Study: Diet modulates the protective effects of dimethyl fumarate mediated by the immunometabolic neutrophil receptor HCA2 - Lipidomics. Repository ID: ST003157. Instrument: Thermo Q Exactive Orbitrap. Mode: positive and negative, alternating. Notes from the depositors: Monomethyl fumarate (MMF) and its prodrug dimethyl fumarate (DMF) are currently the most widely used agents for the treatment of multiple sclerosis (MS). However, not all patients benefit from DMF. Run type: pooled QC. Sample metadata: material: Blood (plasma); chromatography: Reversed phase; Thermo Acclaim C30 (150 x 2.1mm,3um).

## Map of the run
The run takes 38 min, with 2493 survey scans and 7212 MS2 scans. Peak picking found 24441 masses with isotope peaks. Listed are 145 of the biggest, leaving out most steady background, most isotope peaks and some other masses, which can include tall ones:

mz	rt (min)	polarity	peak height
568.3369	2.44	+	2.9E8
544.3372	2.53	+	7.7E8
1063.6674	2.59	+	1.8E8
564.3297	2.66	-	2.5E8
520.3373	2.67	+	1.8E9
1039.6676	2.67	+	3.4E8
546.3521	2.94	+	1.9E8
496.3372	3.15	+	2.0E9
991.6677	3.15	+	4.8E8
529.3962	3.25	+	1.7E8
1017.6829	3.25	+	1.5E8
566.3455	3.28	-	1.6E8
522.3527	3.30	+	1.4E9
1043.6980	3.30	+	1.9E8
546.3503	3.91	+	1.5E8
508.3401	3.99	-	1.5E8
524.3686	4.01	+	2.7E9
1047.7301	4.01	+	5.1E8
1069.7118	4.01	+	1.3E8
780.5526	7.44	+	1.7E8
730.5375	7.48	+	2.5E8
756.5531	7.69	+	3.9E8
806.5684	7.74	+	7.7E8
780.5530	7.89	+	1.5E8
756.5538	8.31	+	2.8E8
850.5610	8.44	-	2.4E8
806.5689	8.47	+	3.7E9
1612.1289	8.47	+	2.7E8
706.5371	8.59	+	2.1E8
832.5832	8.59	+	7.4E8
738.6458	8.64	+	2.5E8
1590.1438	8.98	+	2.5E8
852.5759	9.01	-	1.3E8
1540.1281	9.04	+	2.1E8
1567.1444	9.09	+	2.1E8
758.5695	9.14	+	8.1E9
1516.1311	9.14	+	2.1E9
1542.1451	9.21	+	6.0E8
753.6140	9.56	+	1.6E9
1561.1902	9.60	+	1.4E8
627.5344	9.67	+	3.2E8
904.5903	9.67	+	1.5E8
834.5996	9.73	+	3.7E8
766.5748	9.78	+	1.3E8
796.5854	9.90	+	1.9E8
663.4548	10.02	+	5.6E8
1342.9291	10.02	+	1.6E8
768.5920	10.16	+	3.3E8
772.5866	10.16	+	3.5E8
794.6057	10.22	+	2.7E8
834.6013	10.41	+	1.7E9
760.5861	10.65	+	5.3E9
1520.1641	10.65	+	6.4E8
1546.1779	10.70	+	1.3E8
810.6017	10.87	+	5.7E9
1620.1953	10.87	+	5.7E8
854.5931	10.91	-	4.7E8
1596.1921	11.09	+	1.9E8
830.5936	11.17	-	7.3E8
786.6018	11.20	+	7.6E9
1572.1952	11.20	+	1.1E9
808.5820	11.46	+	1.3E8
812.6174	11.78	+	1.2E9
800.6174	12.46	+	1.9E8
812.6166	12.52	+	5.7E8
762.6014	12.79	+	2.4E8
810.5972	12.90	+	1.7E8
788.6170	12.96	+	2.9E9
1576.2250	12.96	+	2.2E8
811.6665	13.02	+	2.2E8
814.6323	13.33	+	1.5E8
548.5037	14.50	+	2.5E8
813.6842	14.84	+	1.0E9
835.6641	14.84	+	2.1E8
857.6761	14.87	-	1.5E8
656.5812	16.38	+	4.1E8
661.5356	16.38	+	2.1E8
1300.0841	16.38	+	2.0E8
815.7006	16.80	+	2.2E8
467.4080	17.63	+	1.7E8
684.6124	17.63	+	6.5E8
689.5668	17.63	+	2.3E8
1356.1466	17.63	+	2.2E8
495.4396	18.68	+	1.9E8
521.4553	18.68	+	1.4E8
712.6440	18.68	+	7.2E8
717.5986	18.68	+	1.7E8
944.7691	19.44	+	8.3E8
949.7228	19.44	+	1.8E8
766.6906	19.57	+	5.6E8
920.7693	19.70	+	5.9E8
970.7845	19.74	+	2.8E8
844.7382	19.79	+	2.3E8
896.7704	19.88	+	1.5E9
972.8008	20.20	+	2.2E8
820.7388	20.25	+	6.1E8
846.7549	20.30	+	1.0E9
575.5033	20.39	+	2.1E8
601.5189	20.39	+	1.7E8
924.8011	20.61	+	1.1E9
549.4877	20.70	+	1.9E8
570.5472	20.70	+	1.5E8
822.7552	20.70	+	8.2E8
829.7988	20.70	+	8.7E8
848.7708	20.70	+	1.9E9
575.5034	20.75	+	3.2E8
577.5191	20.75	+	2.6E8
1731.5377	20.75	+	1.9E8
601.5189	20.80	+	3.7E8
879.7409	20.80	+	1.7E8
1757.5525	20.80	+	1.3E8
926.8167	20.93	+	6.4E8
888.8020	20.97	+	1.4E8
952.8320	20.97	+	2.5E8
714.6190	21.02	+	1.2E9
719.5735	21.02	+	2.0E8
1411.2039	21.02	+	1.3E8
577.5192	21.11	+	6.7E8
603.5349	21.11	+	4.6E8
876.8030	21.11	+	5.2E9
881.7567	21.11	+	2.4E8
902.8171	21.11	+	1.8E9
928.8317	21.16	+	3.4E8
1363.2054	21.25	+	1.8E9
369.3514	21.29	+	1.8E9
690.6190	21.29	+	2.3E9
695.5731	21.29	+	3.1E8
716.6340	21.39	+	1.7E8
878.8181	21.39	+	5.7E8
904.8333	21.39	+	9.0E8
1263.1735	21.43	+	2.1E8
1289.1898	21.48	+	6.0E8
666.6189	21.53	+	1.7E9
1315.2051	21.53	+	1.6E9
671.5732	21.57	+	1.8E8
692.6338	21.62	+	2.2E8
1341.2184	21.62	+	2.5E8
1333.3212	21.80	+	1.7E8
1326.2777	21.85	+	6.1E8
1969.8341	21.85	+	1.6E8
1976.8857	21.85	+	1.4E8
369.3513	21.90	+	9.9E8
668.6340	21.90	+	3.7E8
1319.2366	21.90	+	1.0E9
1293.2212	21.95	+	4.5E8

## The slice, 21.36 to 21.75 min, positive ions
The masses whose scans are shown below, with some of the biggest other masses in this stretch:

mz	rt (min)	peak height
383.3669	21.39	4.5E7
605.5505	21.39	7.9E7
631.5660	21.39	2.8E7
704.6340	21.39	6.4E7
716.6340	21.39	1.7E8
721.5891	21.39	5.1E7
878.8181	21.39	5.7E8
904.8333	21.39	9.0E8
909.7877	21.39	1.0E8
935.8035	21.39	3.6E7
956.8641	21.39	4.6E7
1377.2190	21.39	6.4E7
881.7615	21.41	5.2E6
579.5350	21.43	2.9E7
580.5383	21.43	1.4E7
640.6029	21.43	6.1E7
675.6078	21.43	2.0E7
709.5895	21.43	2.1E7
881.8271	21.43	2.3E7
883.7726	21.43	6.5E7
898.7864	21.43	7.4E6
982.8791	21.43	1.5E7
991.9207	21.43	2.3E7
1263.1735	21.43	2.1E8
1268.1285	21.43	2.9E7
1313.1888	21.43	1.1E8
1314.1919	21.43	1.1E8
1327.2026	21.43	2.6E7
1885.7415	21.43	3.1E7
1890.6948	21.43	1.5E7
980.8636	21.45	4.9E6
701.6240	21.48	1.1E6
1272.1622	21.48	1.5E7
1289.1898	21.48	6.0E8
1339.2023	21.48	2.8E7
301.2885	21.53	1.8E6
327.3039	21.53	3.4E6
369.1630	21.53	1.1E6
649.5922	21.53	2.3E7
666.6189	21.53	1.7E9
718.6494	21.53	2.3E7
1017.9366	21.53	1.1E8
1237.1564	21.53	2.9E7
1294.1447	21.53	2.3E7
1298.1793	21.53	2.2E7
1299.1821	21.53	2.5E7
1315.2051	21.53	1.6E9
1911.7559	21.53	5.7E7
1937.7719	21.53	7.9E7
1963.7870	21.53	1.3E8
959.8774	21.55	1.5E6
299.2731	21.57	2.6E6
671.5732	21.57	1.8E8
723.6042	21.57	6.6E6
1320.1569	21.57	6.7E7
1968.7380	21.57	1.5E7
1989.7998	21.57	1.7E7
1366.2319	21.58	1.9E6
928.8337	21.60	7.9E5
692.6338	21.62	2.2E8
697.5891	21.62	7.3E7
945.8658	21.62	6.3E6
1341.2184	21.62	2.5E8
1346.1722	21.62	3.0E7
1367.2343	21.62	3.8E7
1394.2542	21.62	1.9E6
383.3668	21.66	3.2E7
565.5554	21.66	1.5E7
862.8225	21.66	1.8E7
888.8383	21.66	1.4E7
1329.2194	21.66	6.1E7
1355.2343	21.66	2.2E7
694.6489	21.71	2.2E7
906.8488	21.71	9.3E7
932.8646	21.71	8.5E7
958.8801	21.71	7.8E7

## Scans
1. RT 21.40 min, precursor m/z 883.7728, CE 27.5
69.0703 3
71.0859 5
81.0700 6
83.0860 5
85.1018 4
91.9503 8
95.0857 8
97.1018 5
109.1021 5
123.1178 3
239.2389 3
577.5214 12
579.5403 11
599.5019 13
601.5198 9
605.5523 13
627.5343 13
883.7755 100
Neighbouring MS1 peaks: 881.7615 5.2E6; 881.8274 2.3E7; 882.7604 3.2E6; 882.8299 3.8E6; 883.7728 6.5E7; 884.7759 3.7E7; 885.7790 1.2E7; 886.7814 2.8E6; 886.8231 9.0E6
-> Likely formula C55H104O6 ([M+Na]+, ion C55H104NaO6+).
Peaks: 883.7755: precursor; 627.5343: C39H72NaO4+; 599.5019: C37H68NaO4+; 579.5403: C37H71O4+; 239.2389: C16H31O+; 123.1178: C9H15+; 109.1021: C8H13+; 97.1018: C7H13+; 95.0857: C7H11+; 85.1018: C6H13+; 83.0860: C6H11+; 81.0700: C6H9+; 71.0859: C5H11+; 69.0703: C5H9+

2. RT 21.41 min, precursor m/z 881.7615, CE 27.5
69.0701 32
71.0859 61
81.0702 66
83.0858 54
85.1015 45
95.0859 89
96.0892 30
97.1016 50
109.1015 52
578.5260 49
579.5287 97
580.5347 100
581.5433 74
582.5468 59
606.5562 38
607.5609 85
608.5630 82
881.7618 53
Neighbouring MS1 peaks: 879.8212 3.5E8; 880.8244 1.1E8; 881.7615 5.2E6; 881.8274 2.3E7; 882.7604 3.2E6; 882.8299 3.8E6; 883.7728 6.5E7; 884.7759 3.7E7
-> Best ion formula, uncertain: C57H101O6+. A better scan would help confirm this. The spectrum may be mixed.

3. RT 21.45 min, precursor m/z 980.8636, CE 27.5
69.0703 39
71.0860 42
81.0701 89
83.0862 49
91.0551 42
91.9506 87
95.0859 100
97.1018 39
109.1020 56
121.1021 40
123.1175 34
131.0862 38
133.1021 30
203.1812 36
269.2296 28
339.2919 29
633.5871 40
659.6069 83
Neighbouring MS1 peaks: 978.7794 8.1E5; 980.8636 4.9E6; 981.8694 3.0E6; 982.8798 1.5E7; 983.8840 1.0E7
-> The ion is C63H114NO6+.
Peaks: 339.2919: C21H39O3+; 203.1812: C15H23+; 133.1021: C10H13+; 131.0862: C10H11+; 123.1175: C9H15+; 121.1021: C9H13+; 109.1020: C8H13+; 97.1018: C7H13+; 95.0859: C7H11+; 91.0551: C7H7+; 83.0862: C6H11+; 81.0701: C6H9+; 71.0860: C5H11+; 69.0703: C5H9+

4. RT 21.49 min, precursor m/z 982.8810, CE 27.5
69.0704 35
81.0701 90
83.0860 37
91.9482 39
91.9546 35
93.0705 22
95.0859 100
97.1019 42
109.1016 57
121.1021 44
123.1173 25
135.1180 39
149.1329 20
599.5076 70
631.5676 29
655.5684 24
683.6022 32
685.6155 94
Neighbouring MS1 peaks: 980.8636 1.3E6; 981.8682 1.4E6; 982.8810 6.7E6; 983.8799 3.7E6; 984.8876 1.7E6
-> triacylglycerol; TG 60:5; C63H112O6; [M+NH4]+. Sum composition; the individual chains are not resolved.
Peaks: 685.6155: C45H81O4+; 683.6022: C45H79O4+; 655.5684: C43H75O4+; 631.5676: C41H75O4+; 599.5076: C39H67O4+; 149.1329: C11H17+; 135.1180: C10H15+; 123.1173: C9H15+; 121.1021: C9H13+; 109.1016: C8H13+; 97.1019: C7H13+; 95.0859: C7H11+; 93.0705: C7H9+; 83.0860: C6H11+; 81.0701: C6H9+; 69.0704: C5H9+

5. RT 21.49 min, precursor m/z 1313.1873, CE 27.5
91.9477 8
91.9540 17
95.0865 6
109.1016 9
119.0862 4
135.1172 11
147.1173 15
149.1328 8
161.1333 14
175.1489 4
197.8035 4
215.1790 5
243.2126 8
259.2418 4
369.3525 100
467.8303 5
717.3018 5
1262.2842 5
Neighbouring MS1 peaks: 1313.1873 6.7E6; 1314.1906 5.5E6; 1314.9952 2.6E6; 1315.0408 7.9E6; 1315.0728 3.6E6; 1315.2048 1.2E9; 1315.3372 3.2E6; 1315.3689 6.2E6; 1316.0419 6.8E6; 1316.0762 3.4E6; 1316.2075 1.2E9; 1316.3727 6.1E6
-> By mass alone: 161.1333 C12H17+, 149.1328 C11H17+, 147.1173 C11H15+, 135.1172 C10H15+, 109.1016 C8H13+, 95.0865 C7H11+.

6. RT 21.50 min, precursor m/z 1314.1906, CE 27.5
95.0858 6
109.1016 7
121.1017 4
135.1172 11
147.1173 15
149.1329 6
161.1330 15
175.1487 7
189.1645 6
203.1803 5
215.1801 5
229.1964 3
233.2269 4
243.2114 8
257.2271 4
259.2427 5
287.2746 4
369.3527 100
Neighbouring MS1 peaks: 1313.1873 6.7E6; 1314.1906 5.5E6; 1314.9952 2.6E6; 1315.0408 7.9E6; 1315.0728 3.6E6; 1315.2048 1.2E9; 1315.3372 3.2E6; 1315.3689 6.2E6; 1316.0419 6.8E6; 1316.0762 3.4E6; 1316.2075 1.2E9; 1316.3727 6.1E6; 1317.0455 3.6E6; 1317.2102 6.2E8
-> By mass alone: 161.1330 C12H17+, 149.1329 C11H17+, 147.1173 C11H15+, 135.1172 C10H15+, 109.1016 C8H13+, 95.0858 C7H11+.

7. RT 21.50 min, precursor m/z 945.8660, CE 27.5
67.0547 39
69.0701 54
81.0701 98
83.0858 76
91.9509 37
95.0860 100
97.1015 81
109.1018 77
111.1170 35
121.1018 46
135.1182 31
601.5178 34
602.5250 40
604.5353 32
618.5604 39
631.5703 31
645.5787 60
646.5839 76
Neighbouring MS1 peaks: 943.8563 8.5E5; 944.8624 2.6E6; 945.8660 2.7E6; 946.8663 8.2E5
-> The ion is C59H113N2O6+. This ion alone may not settle the call.
Peaks: 646.5839: C41H76NO4+; 645.5787: C37H77N2O6+; 631.5703: C41H75O4+; 604.5353: C38H70NO4+; 135.1182: C10H15+; 121.1018: C9H13+; 111.1170: C8H15+; 109.1018: C8H13+; 97.1015: C7H13+; 95.0860: C7H11+; 83.0858: C6H11+; 81.0701: C6H9+; 69.0701: C5H9+; 67.0547: C5H7+

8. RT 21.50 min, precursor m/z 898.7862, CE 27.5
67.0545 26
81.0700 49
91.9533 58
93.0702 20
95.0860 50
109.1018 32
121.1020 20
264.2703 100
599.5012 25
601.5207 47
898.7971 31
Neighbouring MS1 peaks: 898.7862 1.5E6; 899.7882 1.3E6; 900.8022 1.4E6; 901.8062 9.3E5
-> The ion is C57H104NO6+.
Peaks: 898.7971: precursor; 601.5207: C39H69O4+; 264.2703: C18H34N+; 121.1020: C9H13+; 109.1018: C8H13+; 95.0860: C7H11+; 93.0702: C7H9+; 81.0700: C6H9+; 67.0545: C5H7+

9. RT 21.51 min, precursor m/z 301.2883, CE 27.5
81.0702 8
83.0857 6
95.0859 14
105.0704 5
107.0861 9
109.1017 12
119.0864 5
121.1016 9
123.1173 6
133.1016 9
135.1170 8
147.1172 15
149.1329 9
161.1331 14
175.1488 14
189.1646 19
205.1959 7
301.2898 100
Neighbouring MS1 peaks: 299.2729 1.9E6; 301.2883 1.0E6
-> The ion is C22H37+.
Peaks: 301.2898: precursor; 205.1959: C15H25+; 189.1646: C14H21+; 175.1488: C13H19+; 161.1331: C12H17+; 149.1329: C11H17+; 147.1172: C11H15+; 135.1170: C10H15+; 133.1016: C10H13+; 123.1173: C9H15+; 121.1016: C9H13+; 119.0864: C9H11+; 109.1017: C8H13+; 107.0861: C8H11+; 105.0704: C8H9+; 95.0859: C7H11+; 83.0857: C6H11+; 81.0702: C6H9+

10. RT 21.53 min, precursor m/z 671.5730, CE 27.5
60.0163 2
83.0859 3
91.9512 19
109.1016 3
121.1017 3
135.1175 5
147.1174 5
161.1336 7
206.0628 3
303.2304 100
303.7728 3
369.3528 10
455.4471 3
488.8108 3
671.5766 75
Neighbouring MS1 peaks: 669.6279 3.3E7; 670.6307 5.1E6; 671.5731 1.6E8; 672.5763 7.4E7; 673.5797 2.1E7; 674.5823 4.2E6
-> Tentatively the lipid CE 18:2 (C45H76O2, [M+Na]+).
Peaks: 671.5766: precursor; 303.2304: C18H32NaO2+; 161.1336: C12H17+; 147.1174: C11H15+; 135.1175: C10H15+

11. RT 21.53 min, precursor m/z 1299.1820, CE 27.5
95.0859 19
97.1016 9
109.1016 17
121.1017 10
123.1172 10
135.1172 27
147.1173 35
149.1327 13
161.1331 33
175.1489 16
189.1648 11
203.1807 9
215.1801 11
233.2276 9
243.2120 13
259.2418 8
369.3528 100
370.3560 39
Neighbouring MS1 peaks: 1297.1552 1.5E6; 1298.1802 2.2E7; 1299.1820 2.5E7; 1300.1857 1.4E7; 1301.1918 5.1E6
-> By mass alone: 161.1331 C12H17+, 149.1327 C11H17+, 147.1173 C11H15+, 135.1172 C10H15+, 123.1172 C9H15+, 121.1017 C9H13+, 109.1016 C8H13+, 97.1016 C7H13+, 95.0859 C7H11+.

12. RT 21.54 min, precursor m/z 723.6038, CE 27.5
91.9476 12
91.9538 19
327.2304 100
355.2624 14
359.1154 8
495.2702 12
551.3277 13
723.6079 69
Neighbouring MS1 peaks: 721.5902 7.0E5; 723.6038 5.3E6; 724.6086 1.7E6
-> [M+Na]+ of C49H80O2; probably SE 29:1/20:4, CCC=CCC=CCC=CCC=CCCCCCCC(=O)OC1CCC2(C)C(=CCC3C2CCC2(C)C(C(C)CCC(CC)C(C)C)CCC32)C1 or a near isomer.
Peaks: 723.6079: precursor; 327.2304: C20H32NaO2+

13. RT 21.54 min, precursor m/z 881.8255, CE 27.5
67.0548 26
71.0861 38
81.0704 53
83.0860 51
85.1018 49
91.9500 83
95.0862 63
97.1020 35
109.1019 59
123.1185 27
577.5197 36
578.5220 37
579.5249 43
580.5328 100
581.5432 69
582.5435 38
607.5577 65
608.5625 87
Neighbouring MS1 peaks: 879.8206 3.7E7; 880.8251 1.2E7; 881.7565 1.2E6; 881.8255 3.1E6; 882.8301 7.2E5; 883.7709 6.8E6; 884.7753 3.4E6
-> Best ion formula, uncertain: C54H109N2O6+. This ion alone may not settle the call.
Peaks: 608.5625: C38H74NO4+; 580.5328: C36H70NO4+; 577.5197: C32H69N2O6+; 109.1019: C8H13+; 97.1020: C7H13+; 95.0862: C7H11+; 85.1018: C6H13+; 83.0860: C6H11+; 81.0704: C6H9+; 71.0861: C5H11+; 67.0548: C5H7+

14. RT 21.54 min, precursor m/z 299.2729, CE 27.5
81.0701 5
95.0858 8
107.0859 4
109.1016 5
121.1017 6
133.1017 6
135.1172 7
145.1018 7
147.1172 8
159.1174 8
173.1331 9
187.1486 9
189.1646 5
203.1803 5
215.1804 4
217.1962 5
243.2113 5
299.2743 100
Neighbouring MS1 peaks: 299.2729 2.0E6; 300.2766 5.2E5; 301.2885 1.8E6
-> The ion is C22H35+.
Peaks: 299.2743: precursor; 243.2113: C18H27+; 217.1962: C16H25+; 215.1804: C16H23+; 203.1803: C15H23+; 189.1646: C14H21+; 187.1486: C14H19+; 173.1331: C13H17+; 159.1174: C12H15+; 147.1172: C11H15+; 145.1018: C11H13+; 135.1172: C10H15+; 133.1017: C10H13+; 121.1017: C9H13+; 109.1016: C8H13+; 107.0859: C8H11+; 95.0858: C7H11+; 81.0701: C6H9+

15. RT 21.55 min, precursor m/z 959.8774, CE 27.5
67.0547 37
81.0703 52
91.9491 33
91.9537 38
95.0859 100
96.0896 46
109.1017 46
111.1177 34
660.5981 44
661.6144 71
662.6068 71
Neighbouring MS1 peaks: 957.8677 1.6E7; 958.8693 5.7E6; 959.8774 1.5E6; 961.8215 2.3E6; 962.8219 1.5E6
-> Tentatively CCCCCCCCC=CCCCCCCCC(=O)OCCN(CCOC(=O)CCCCCCCC=CCCCCCCCC)CCOC(=O)CCCCCCCC=CCCCCCCCC or a related isomer (C60H111NO6, [M+NH4]+). A better scan would help confirm this.
Peaks: 662.6068: C42H80NO4+; 660.5981: C42H78NO4+; 111.1177: C8H15+; 109.1017: C8H13+; 95.0859: C7H11+; 81.0703: C6H9+; 67.0547: C5H7+

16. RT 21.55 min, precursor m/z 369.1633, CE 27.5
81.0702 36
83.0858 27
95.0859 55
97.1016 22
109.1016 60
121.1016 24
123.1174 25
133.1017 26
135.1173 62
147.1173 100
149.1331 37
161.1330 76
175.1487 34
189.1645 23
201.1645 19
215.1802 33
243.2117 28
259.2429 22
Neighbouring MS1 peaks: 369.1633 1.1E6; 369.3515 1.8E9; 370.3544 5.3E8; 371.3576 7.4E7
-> By mass alone: 161.1330 C12H17+, 149.1331 C11H17+, 147.1173 C11H15+, 135.1173 C10H15+, 133.1017 C10H13+, 123.1174 C9H15+, 121.1016 C9H13+, 109.1016 C8H13+, 97.1016 C7H13+, 95.0859 C7H11+, 83.0858 C6H11+, 81.0702 C6H9+. Ranked ion formulas (unconfirmed): C29H21+, score 0.37; C21H25N2O2S+, score 0.09. The spectrum may be mixed.

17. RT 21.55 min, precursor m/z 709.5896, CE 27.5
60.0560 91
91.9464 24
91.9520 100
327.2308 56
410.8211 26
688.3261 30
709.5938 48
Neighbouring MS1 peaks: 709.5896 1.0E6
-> The ion is C48H78NaO2+. This ion alone may not settle the call.

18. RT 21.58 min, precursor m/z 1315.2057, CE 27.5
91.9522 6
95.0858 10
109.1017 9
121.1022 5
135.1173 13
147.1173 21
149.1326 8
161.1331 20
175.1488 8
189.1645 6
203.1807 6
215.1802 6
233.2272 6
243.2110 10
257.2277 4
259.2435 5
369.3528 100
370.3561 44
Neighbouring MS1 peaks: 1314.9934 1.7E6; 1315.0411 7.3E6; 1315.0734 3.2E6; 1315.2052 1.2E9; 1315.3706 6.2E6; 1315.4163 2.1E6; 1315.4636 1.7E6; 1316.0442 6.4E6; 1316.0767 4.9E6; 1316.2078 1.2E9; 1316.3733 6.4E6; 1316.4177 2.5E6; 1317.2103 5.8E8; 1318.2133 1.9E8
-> [2M+NH4]+ of CE 18:2, C45H76O2. This ion alone may not settle the call.
Peaks: 369.3528: C27H45+; 259.2435: C19H31+; 257.2277: C19H29+; 243.2110: C18H27+; 233.2272: C17H29+; 215.1802: C16H23+; 203.1807: C15H23+; 189.1645: C14H21+; 175.1488: C13H19+; 161.1331: C12H17+; 149.1326: C11H17+; 147.1173: C11H15+; 135.1173: C10H15+; 121.1022: C9H13+; 109.1017: C8H13+; 95.0858: C7H11+

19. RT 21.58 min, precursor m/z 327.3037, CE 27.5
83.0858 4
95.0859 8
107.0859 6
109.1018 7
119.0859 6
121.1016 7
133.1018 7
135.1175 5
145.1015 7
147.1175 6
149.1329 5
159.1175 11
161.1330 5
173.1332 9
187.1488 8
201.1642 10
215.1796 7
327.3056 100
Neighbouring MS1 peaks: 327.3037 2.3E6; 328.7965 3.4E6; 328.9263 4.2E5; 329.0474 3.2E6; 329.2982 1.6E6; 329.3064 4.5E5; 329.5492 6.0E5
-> Best ion formula, uncertain: C24H39+.
Peaks: 327.3056: precursor; 215.1796: C16H23+; 201.1642: C15H21+; 187.1488: C14H19+; 173.1332: C13H17+; 161.1330: C12H17+; 159.1175: C12H15+; 149.1329: C11H17+; 147.1175: C11H15+; 145.1015: C11H13+; 135.1175: C10H15+; 133.1018: C10H13+; 121.1016: C9H13+; 119.0859: C9H11+; 109.1018: C8H13+; 107.0859: C8H11+; 95.0859: C7H11+; 83.0858: C6H11+

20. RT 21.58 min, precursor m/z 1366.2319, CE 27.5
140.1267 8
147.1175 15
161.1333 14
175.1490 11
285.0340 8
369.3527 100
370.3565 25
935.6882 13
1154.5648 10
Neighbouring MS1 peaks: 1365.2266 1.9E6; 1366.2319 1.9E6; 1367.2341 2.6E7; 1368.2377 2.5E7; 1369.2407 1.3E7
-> By mass alone: 161.1333 C12H17+, 147.1175 C11H15+.

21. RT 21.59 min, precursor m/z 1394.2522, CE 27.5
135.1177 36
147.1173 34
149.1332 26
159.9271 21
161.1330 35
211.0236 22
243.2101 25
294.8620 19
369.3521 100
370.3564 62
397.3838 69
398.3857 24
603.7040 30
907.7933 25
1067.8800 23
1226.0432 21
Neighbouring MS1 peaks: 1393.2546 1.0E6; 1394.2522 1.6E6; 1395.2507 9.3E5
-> By mass alone: 161.1330 C12H17+, 149.1332 C11H17+, 147.1173 C11H15+, 135.1177 C10H15+.

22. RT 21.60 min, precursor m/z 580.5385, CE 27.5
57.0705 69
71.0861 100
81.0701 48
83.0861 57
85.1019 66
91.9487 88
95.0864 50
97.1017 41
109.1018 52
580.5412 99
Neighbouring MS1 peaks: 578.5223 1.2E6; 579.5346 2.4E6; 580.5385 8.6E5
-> Best ion formula, uncertain: C37H71O4+.

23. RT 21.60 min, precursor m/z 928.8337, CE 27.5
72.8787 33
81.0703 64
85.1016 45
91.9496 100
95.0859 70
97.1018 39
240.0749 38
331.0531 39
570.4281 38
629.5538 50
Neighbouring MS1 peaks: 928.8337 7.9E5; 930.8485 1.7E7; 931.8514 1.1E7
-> Best ion formula, uncertain: C59H110NO6+. Likely class: Glycerolipids.
Peaks: 629.5538: C41H73O4+; 97.1018: C7H13+; 95.0859: C7H11+; 85.1016: C6H13+; 81.0703: C6H9+

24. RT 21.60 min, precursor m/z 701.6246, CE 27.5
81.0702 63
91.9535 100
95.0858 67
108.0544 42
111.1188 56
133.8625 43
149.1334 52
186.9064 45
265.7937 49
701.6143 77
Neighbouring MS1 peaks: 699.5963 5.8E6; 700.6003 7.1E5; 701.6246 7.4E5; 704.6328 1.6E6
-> Best ion formula, uncertain: C49H81O2+. This ion alone may not settle the call. Some main peaks are unassigned, so the spectrum may be mixed.

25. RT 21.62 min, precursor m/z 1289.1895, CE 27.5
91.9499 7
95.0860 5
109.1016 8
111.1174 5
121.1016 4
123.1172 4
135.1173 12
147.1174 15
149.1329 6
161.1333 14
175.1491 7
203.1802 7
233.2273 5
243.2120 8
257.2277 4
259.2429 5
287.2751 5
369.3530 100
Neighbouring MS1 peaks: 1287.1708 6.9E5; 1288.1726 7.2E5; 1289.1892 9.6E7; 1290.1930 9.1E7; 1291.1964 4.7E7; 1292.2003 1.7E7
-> By mass alone: 161.1333 C12H17+, 149.1329 C11H17+, 147.1174 C11H15+, 135.1173 C10H15+, 109.1016 C8H13+.

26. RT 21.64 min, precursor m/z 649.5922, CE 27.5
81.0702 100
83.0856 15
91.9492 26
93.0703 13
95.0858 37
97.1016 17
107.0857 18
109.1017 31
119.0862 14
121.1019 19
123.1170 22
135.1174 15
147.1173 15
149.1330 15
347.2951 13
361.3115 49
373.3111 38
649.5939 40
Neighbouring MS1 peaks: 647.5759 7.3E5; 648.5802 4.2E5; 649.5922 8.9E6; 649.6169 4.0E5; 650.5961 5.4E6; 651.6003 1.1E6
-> Elutes with scan 10, and together they fit one molecule, C45H76O2, as [M+Na]+ there and [M+H]+ here. Tentatively the lipid CE 18:2 (C45H76O2, [M+H]+).
Peaks: 649.5939: precursor; 373.3111: C25H41O2+; 361.3115: C24H41O2+; 347.2951: C23H39O2+; 149.1330: C11H17+; 147.1173: C11H15+; 135.1174: C10H15+; 123.1170: C9H15+; 121.1019: C9H13+; 119.0862: C9H11+; 109.1017: C8H13+; 107.0857: C8H11+; 97.1016: C7H13+; 95.0858: C7H11+; 93.0703: C7H9+; 83.0856: C6H11+; 81.0702: C6H9+

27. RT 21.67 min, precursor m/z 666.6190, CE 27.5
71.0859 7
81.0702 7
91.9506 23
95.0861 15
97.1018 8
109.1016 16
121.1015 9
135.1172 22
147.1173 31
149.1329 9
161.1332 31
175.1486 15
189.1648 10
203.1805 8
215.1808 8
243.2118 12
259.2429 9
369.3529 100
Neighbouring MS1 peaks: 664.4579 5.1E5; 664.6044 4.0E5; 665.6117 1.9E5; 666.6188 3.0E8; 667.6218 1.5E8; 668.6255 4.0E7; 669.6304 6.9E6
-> Appears at about the same time as scan 18, and the two masses fit one molecule, C45H76O2, as [2M+NH4]+ there and [M+NH4]+ here. cholesteryl ester; CE 18:2; C45H76O2; [M+NH4]+.
Peaks: 369.3529: C27H45+; 259.2429: C19H31+; 243.2118: C18H27+; 215.1808: C16H23+; 203.1805: C15H23+; 189.1648: C14H21+; 175.1486: C13H19+; 161.1332: C12H17+; 149.1329: C11H17+; 147.1173: C11H15+; 135.1172: C10H15+; 121.1015: C9H13+; 109.1016: C8H13+; 97.1018: C7H13+; 95.0861: C7H11+; 81.0702: C6H9+; 71.0859: C5H11+

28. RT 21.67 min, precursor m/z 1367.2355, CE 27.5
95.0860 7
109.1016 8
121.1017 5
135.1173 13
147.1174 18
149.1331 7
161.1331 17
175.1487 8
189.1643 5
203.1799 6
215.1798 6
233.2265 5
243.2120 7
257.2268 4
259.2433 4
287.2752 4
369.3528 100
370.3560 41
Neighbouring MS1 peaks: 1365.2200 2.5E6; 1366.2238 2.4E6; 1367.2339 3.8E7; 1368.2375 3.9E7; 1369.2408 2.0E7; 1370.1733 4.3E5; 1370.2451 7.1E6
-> Probably CE 20:3, C47H78O2, as [2M+NH4]+. This ion alone may not settle the call.
Peaks: 369.3528: C27H45+; 287.2752: C21H35+; 259.2433: C19H31+; 257.2268: C19H29+; 243.2120: C18H27+; 233.2265: C17H29+; 215.1798: C16H23+; 203.1799: C15H23+; 189.1643: C14H21+; 175.1487: C13H19+; 161.1331: C12H17+; 149.1331: C11H17+; 147.1174: C11H15+; 135.1173: C10H15+; 121.1017: C9H13+; 109.1016: C8H13+; 95.0860: C7H11+

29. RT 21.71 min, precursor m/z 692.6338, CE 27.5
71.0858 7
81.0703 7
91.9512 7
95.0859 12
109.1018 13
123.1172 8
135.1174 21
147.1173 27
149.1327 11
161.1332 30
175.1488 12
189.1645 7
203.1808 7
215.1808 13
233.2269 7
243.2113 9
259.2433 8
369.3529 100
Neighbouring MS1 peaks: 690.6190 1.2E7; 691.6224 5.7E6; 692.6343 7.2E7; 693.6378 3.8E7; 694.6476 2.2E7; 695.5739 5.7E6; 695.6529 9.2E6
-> Appears at about the same time as scan 28, and together they fit one molecule, C47H78O2, as [2M+NH4]+ there and [M+NH4]+ here. Lipid: CE 20:3 (C47H78O2, [M+NH4]+).
Peaks: 369.3529: C27H45+; 259.2433: C19H31+; 243.2113: C18H27+; 233.2269: C17H29+; 215.1808: C16H23+; 203.1808: C15H23+; 189.1645: C14H21+; 175.1488: C13H19+; 161.1332: C12H17+; 149.1327: C11H17+; 147.1173: C11H15+; 135.1174: C10H15+; 123.1172: C9H15+; 109.1018: C8H13+; 95.0859: C7H11+; 81.0703: C6H9+; 71.0858: C5H11+

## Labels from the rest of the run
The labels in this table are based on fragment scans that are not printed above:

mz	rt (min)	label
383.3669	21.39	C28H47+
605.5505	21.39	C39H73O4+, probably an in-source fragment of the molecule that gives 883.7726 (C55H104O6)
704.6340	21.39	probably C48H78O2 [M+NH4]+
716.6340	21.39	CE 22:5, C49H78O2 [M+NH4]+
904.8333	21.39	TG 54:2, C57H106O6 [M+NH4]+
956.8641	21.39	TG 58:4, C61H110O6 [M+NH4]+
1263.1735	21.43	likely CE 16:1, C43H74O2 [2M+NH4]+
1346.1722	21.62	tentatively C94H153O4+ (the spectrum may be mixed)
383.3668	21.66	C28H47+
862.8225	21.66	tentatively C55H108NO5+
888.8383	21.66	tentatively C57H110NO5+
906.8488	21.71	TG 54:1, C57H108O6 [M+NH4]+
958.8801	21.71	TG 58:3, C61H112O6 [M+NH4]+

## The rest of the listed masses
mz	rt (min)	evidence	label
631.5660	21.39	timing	probably an in-source fragment of the molecule that gives 982.8791 (TG 60:5)
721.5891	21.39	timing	probably [M+Na]+ of the molecule that gives 716.6340 (CE 22:5)
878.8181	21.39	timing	probably [M+NH4]+ of the molecule that gives 883.7726 (C55H104O6)
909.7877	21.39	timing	probably [M+Na]+ of the molecule that gives 904.8333 (TG 54:2)
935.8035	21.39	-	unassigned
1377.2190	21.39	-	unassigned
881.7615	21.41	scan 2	tentatively C57H101O6+ (the spectrum may be mixed)
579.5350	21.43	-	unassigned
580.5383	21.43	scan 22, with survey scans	probably an isotope peak of 579.5350
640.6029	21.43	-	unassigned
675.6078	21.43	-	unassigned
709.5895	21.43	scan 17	probably C48H78NaO2+
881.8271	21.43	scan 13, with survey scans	probably an isotope peak of 878.8181, and not the ion that its scan alone suggests
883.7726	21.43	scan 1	probably C55H104O6 [M+Na]+
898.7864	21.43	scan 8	C57H104NO6+
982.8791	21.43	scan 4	TG 60:5, C63H112O6 [M+NH4]+
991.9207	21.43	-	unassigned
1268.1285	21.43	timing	probably [2M+Na]+ of the molecule that gives 1263.1735 (likely CE 16:1)
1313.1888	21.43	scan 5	unassigned
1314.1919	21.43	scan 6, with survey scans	probably an isotope peak of 1313.1888
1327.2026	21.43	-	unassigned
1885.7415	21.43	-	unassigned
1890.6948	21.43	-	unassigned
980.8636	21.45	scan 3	C63H114NO6+
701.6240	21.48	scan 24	tentatively C49H81O2+ (the spectrum may be mixed)
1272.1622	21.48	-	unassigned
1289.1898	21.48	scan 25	unassigned
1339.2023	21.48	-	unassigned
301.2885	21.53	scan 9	C22H37+
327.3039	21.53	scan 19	tentatively C24H39+
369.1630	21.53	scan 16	unassigned
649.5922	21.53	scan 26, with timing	probably [M+H]+ of the molecule that gives 666.6189 (CE 18:2)
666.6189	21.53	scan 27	CE 18:2, C45H76O2 [M+NH4]+
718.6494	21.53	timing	probably [M+NH4]+ of the molecule that gives 723.6042 (likely SE 29:1/20:4 or an isomer)
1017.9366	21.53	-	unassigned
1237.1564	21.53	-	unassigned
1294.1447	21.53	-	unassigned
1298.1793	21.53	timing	probably [2M+H]+ of the molecule that gives 666.6189 (CE 18:2)
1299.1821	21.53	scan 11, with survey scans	probably an isotope peak of 1298.1793
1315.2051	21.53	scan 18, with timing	probably [2M+NH4]+ of the molecule that gives 666.6189 (CE 18:2)
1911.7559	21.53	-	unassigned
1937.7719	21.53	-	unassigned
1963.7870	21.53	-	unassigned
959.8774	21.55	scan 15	tentatively CCCCCCCCC=CCCCCCCCC(=O)OCCN(CCOC(=O)CCCCCCCC=CCCCCCCCC)CCOC(=O)CCCCCCCC=CCCCCCCCC or an isomer, C60H111NO6 [M+NH4]+
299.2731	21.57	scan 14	C22H35+
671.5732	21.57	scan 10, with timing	probably [M+Na]+ of the molecule that gives 666.6189 (CE 18:2)
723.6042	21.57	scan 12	likely SE 29:1/20:4 or an isomer, C49H80O2 [M+Na]+
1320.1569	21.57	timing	probably [2M+Na]+ of the molecule that gives 666.6189 (CE 18:2)
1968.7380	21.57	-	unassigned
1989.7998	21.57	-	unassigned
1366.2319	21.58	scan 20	unassigned
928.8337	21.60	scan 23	tentatively C59H110NO6+
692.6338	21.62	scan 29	CE 20:3, C47H78O2 [M+NH4]+
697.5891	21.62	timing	probably [M+Na]+ of the molecule that gives 692.6338 (CE 20:3)
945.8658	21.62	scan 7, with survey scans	probably an isotope peak of 944.8633, and not the ion that its scan alone suggests
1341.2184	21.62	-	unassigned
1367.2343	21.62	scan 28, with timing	probably [2M+NH4]+ of the molecule that gives 692.6338 (CE 20:3)
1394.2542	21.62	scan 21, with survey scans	probably an isotope peak of 1393.2513
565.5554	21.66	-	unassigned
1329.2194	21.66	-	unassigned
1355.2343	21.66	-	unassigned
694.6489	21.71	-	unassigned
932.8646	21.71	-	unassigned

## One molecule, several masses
- At 21.39 min, 2 masses probably come from one molecule, TG 54:2 (C57H106O6): 904.8333 [M+NH4]+ and 909.7877 [M+Na]+.
- At 21.39 min, 2 masses probably come from one molecule, CE 22:5 (C49H78O2): 716.6340 [M+NH4]+ and 721.5891 [M+Na]+.
- At 21.43 min, 2 masses probably come from one molecule, TG 60:5 (C63H112O6): 982.8791 [M+NH4]+ and 631.5660 fragment.
- At 21.43 min, 2 masses probably come from one molecule, likely CE 16:1 (C43H74O2): 1263.1735 [2M+NH4]+ and 1268.1285 [2M+Na]+.
- At 21.43 min, 3 masses probably come from one molecule, C55H104O6: 883.7726 [M+Na]+, 878.8181 [M+NH4]+ and 605.5505 fragment.
- At 21.53 min, 6 masses probably come from one molecule, CE 18:2 (C45H76O2): 666.6189 [M+NH4]+, 649.5922 [M+H]+, 671.5732 [M+Na]+, 1298.1793 [2M+H]+, 1320.1569 [2M+Na]+ and 1315.2051 [2M+NH4]+.
- At 21.57 min, 2 masses probably come from one molecule, likely SE 29:1/20:4 or an isomer (C49H80O2): 723.6042 [M+Na]+ and 718.6494 [M+NH4]+.
- At 21.62 min, 3 masses probably come from one molecule, CE 20:3 (C47H78O2): 692.6338 [M+NH4]+, 697.5891 [M+Na]+ and 1367.2343 [2M+NH4]+.